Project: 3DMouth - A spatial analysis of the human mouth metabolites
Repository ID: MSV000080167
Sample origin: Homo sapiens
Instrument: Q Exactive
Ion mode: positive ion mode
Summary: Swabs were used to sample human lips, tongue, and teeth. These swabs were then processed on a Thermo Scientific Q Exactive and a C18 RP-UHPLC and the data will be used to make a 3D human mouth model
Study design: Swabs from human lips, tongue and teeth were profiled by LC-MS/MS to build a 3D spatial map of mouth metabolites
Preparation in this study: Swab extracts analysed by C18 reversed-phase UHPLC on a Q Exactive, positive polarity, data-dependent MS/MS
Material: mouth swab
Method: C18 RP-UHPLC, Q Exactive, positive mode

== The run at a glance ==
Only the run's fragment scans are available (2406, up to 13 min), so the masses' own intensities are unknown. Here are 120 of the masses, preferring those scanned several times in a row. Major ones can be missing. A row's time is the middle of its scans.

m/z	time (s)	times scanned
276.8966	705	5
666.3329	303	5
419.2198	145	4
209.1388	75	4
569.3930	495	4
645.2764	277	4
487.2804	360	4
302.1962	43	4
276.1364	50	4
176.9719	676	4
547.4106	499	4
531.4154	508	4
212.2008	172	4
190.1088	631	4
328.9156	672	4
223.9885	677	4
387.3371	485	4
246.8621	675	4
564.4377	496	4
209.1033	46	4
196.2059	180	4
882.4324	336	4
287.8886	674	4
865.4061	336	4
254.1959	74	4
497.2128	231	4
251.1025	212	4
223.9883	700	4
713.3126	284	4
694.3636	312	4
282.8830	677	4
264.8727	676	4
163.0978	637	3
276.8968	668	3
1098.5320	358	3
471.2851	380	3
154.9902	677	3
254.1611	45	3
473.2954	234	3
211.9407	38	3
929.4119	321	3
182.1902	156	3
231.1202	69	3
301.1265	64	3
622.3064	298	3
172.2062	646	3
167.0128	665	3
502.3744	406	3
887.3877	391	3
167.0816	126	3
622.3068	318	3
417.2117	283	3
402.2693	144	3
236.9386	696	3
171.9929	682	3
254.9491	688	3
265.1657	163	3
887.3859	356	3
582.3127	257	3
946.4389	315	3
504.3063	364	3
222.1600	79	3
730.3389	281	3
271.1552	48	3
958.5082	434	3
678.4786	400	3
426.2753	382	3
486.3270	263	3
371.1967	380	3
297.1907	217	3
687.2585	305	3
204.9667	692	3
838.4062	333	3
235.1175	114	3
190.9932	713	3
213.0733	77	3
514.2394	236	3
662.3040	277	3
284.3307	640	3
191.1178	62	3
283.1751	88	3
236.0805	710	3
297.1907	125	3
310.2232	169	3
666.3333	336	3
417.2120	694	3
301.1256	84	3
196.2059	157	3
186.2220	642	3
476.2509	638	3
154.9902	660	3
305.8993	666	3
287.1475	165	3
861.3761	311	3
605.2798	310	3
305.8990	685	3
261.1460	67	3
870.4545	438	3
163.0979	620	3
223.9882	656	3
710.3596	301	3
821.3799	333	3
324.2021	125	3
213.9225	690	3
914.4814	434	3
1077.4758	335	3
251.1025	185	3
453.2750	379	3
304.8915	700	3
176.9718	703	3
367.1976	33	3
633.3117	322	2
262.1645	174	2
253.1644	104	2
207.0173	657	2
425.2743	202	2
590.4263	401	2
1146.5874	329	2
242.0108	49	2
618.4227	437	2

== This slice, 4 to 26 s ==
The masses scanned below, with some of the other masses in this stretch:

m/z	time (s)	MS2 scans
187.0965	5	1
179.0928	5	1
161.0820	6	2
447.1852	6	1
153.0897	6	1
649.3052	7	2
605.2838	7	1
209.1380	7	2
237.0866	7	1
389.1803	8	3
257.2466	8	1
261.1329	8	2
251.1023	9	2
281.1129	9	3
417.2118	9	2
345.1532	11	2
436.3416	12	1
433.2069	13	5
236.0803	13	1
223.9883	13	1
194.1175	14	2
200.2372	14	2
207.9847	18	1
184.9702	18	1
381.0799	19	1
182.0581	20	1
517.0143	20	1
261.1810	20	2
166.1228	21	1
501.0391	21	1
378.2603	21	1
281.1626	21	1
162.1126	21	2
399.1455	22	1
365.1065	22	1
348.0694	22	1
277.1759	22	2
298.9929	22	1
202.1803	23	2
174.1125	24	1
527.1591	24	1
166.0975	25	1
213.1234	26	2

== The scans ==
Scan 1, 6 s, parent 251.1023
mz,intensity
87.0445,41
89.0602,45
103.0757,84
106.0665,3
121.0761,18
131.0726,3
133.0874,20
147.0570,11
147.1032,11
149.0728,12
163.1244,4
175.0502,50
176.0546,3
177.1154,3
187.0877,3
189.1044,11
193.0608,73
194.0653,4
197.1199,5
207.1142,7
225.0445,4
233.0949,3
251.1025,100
Tentative composition C12H15N2O4+. The call may need more than this one scan. Estimated probability 0.55.
Assigned peaks:
87.0445 C4H7O2+
89.0602 C4H9O2+
103.0757 C5H11O2+
121.0761 C7H9N2+
163.1244 C10H15N2+ (C2O4 lost)
175.0502 C9H7N2O2+ (C3H8O2 lost)
193.0608 C9H9N2O3+ (C3H6O lost)
207.1142 C11H15N2O2+ (CO2 lost)
251.1025 C12H15N2O4+ (precursor)

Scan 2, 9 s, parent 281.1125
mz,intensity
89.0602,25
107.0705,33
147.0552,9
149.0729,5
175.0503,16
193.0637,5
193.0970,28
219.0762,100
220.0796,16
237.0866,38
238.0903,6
Fragments with one fitting formula: 107.0705 C4H11O3+, 89.0602 C4H9O2+. Possible markers: 89.0602 (polyethylene glycol unit). Tentative formulas, best first: C13H17N2O5+ 0.46.

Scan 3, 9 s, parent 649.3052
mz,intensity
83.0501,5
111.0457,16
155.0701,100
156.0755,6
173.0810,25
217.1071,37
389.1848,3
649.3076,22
Tentative composition C30H49O15+. Estimated probability 0.66.
Assigned peaks:
83.0501 C5H7O+
173.0810 C8H13O4+
217.1071 C10H17O5+
649.3076 C30H49O15+ (precursor)
Chance of each structure for C30H48O15 [M+H]+:
O=C1CCCCC(=O)OCCOCCOC(=O)CCCCC(=O)OCCOCCOC(=O)CCCCC(=O)OCCOCCO1 (in silico), p=0.22
something else, p=0.78

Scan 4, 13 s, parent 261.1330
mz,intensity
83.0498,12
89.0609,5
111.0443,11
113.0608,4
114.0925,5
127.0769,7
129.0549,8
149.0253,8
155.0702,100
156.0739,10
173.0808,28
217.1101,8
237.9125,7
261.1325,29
Reads as magnesium adduct ion (MgC12H19N3O2+). Estimated probability 0.65.

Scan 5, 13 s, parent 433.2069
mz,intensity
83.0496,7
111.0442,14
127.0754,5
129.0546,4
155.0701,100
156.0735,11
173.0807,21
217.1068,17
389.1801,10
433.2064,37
Tentatively 1,4,7,14,17,20-hexaoxacyclohexacosane-8,13,21,26-tetrone, O=C1CCCCC(=O)OCCOCCOC(=O)CCCCC(=O)OCCOCCO1 (C20H32O10, [M+H]+). Estimated probability 0.67. Class: Carboxylic acids and derivatives.
Assigned peaks:
83.0496 C5H7O+
111.0442 C6H7O2+
127.0754 C7H11O2+
129.0546 C6H9O3+
173.0807 C8H13O4+
217.1068 C10H17O5+
389.1801 C18H29O9+ (C2H4O lost)
433.2064 C20H33O10+ (precursor)
Chance of each structure for C20H32O10 [M+H]+:
1,4,7,14,17,20-hexaoxacyclohexacosane-8,13,21,26-tetrone, O=C1CCCCC(=O)OCCOCCOC(=O)CCCCC(=O)OCCOCCO1, p=0.67
something else, p=0.33

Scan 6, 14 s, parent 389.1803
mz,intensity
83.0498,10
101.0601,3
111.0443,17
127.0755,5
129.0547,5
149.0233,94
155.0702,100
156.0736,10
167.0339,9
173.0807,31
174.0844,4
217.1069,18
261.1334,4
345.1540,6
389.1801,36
Tentatively 1,4,7,14,17-pentaoxacyclotricosane-8,13,18,23-tetrone, O=C1CCCCC(=O)OCCOC(=O)CCCCC(=O)OCCOCCO1 (C18H28O9, [M+H]+). Estimated probability 0.65.
Assigned peaks:
83.0498 C5H7O+
111.0443 C6H7O2+
127.0755 C7H11O2+
129.0547 C6H9O3+
149.0233 C8H5O3+
167.0339 C8H7O4+
173.0807 C8H13O4+
217.1069 C10H17O5+
261.1334 C12H21O6+
345.1540 C16H25O8+ (C2H4O lost)
389.1801 C18H29O9+ (precursor)
Chance of each structure for C18H28O9 [M+H]+:
1,4,7,14,17-pentaoxacyclotricosane-8,13,18,23-tetrone, O=C1CCCCC(=O)OCCOC(=O)CCCCC(=O)OCCOCCO1, p=0.65
something else, p=0.35

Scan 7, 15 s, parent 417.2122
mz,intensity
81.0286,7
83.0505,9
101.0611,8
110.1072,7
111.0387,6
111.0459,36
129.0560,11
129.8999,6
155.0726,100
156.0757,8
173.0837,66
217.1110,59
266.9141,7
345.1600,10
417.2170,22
Tentative composition C20H33O9+. This scan alone may not settle the call. Much of the strong signal is not assigned to this ion.

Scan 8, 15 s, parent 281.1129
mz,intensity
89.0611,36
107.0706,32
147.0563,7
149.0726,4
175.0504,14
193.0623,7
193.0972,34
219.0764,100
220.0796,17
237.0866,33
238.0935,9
Tentative composition C13H17N2O5+. This scan alone may not settle the call. Estimated probability 0.62.
Assigned peaks:
89.0611 C4H9O2+
107.0706 C4H11O3+
147.0563 C8H7N2O+
175.0504 C9H7N2O2+
193.0623 C9H9N2O3+ (C4H8O2 lost)
193.0972 C10H13N2O2+ (C3H4O3 lost)
219.0764 C11H11N2O3+ (C2H6O2 lost)
237.0866 C11H13N2O4+ (C2H4O lost)
Chance of each structure for C13H18N2O6 [M+H-H2O]+:
Cc1ccc(NC(=O)OCCO)cc1NC(=O)OCCO, p=0.18
something else, p=0.82

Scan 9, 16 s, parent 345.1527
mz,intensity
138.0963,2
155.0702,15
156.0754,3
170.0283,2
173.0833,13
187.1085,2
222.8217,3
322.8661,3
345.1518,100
Composition C14H26NaO8+; not identified further. Another ion of the same compound would help confirm this.

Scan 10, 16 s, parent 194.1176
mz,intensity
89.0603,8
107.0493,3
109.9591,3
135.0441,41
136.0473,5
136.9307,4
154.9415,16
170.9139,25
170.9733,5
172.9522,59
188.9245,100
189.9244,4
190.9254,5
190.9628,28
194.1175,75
Composition C11H16NO2+; not identified further. This scan alone may not settle the call. Much of the strong signal is not assigned to this ion.

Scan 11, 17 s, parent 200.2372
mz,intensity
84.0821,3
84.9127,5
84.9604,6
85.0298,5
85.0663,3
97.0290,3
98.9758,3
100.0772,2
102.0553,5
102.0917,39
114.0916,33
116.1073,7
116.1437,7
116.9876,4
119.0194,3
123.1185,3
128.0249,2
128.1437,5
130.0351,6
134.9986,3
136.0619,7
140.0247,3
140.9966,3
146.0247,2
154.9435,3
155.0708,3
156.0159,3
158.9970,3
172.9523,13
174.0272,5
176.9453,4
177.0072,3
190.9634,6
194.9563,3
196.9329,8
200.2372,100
Tentative composition C13H30N+.

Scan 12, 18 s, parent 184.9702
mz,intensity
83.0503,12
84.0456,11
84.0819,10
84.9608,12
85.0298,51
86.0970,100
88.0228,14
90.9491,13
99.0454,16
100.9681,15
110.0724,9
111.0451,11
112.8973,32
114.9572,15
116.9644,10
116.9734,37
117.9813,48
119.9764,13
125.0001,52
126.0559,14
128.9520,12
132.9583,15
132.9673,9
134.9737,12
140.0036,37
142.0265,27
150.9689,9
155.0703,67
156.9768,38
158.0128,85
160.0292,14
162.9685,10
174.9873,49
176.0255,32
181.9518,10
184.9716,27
Losses from the precursor: CO to 156.9768.

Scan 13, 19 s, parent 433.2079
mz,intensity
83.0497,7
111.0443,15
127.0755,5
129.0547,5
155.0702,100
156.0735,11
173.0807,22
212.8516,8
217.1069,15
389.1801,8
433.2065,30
Tentatively 1,4,7,14,17,20-hexaoxacyclohexacosane-8,13,21,26-tetrone, O=C1CCCCC(=O)OCCOCCOC(=O)CCCCC(=O)OCCOCCO1 (C20H32O10, [M+H]+). Estimated probability 0.67. Class: Carboxylic acids and derivatives.
Assigned peaks:
83.0497 C5H7O+
111.0443 C6H7O2+
127.0755 C7H11O2+
129.0547 C6H9O3+
173.0807 C8H13O4+
217.1069 C10H17O5+
389.1801 C18H29O9+ (C2H4O lost)
433.2065 C20H33O10+ (precursor)
Chance of each structure for C20H32O10 [M+H]+:
1,4,7,14,17,20-hexaoxacyclohexacosane-8,13,21,26-tetrone, O=C1CCCCC(=O)OCCOCCOC(=O)CCCCC(=O)OCCOCCO1, p=0.67
something else, p=0.33

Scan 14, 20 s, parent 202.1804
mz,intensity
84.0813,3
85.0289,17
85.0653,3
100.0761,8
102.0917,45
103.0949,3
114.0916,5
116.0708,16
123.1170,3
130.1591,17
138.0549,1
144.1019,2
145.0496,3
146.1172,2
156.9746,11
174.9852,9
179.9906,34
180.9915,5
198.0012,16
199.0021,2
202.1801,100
Tentatively 4-Hydroxy-1-(2-hydroxyethyl)-2,2,6,6-tetramethylpiperidine, CC1(C)CC(O)CC(C)(C)N1CCO (C11H23NO2, [M+H]+). Estimated probability 0.66.
Assigned peaks:
84.0813 C5H10N+
85.0289 C4H5O2+
85.0653 C5H9O+
100.0761 C5H10NO+
102.0917 C5H12NO+
114.0916 C6H12NO+ (C5H12O lost)
116.0708 C5H10NO2+ (C6H14 lost)
123.1170 C9H15+
130.1591 C8H20N+ (C3H4O2 lost)
144.1019 C7H14NO2+ (C4H10 lost)
146.1172 C7H16NO2+ (C4H8 lost)
202.1801 C11H24NO2+ (precursor)
Chance of each structure for C11H23NO2 [M+H]+:
4-Hydroxy-1-(2-hydroxyethyl)-2,2,6,6-tetramethylpiperidine, CC1(C)CC(O)CC(C)(C)N1CCO, p=0.66
something else, p=0.34

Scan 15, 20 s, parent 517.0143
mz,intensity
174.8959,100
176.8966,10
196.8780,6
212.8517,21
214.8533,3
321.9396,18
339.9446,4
Likely inorganic or metal-containing ion. Estimated probability 0.80.

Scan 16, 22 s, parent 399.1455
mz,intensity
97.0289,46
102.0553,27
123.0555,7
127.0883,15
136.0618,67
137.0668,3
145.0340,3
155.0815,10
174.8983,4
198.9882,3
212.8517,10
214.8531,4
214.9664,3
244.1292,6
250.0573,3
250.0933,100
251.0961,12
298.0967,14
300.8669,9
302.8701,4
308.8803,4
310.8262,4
S-adenosyl-L-methionine, C[S+](CCC(N)C(=O)O)CC1OC(n2cnc3c(N)ncnc32)C(O)C1O or a close isomer (C15H23N6O5S, [M]+). Estimated probability 0.97. Class: 5'-deoxyribonucleosides.
Assigned peaks:
97.0289 C5H5O2+
102.0553 C4H8NO2+
123.0555 C6H7N2O+
244.1292 C10H18N3O4+
250.0933 C10H12N5O3+
298.0967 C11H16N5O3S+

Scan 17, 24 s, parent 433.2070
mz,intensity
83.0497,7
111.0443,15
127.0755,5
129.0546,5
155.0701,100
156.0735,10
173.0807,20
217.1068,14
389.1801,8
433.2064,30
Tentatively 1,4,7,14,17,20-hexaoxacyclohexacosane-8,13,21,26-tetrone, O=C1CCCCC(=O)OCCOCCOC(=O)CCCCC(=O)OCCOCCO1 (C20H32O10, [M+H]+). Estimated probability 0.67. Class: Carboxylic acids and derivatives.
Assigned peaks:
83.0497 C5H7O+
111.0443 C6H7O2+
127.0755 C7H11O2+
129.0546 C6H9O3+
173.0807 C8H13O4+
217.1068 C10H17O5+
389.1801 C18H29O9+ (C2H4O lost)
433.2064 C20H33O10+ (precursor)
Chance of each structure for C20H32O10 [M+H]+:
1,4,7,14,17,20-hexaoxacyclohexacosane-8,13,21,26-tetrone, O=C1CCCCC(=O)OCCOCCOC(=O)CCCCC(=O)OCCOCCO1, p=0.67
something else, p=0.33

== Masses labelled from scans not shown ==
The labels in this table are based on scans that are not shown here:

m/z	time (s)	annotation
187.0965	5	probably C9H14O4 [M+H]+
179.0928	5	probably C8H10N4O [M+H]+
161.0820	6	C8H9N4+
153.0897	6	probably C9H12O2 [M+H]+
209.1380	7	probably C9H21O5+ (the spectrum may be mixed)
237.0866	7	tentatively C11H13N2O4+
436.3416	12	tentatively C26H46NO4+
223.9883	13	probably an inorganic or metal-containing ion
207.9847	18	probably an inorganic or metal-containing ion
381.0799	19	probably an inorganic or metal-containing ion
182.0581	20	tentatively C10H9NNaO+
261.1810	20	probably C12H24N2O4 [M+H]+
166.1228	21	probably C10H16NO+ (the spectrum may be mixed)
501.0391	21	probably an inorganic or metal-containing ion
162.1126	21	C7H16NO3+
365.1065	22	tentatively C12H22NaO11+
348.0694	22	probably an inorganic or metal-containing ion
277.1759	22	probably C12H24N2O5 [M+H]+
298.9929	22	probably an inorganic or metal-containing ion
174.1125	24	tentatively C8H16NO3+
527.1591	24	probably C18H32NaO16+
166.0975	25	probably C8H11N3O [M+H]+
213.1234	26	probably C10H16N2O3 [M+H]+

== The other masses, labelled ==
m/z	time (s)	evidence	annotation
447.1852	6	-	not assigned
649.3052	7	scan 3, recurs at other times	tentatively C30H49O15+ (perhaps background, or a peak's tail)
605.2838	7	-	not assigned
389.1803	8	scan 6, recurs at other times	tentatively 1,4,7,14,17-pentaoxacyclotricosane-8,13,18,23-tetrone, C18H28O9 [M+H]+, usually a lab contaminant (perhaps background, or a peak's tail)
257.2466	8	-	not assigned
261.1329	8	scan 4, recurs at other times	probably a magnesium adduct ion (perhaps background, or a peak's tail)
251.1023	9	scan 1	tentatively C12H15N2O4+
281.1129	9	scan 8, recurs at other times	tentatively C13H17N2O5+ (perhaps background, or a peak's tail)
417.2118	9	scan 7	tentatively C20H33O9+ (the spectrum may be mixed)
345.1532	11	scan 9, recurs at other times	probably C14H26NaO8+ (perhaps background, or a peak's tail)
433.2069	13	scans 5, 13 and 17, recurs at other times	tentatively 1,4,7,14,17,20-hexaoxacyclohexacosane-8,13,21,26-tetrone, C20H32O10 [M+H]+, usually a lab contaminant (perhaps background, or a peak's tail)
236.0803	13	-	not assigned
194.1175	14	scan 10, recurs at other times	probably C11H16NO2+ (the spectrum may be mixed) (perhaps background, or a peak's tail)
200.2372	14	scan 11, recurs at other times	tentatively C13H30N+ (perhaps background, or a peak's tail)
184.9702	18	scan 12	not assigned
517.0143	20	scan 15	probably an inorganic or metal-containing ion
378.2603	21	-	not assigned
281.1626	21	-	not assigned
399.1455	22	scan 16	S-adenosyl-L-methionine or an isomer, C15H23N6O5S [M]+
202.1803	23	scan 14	tentatively 4-Hydroxy-1-(2-hydroxyethyl)-2,2,6,6-tetramethylpiperidine, C11H23NO2 [M+H]+, usually a lab contaminant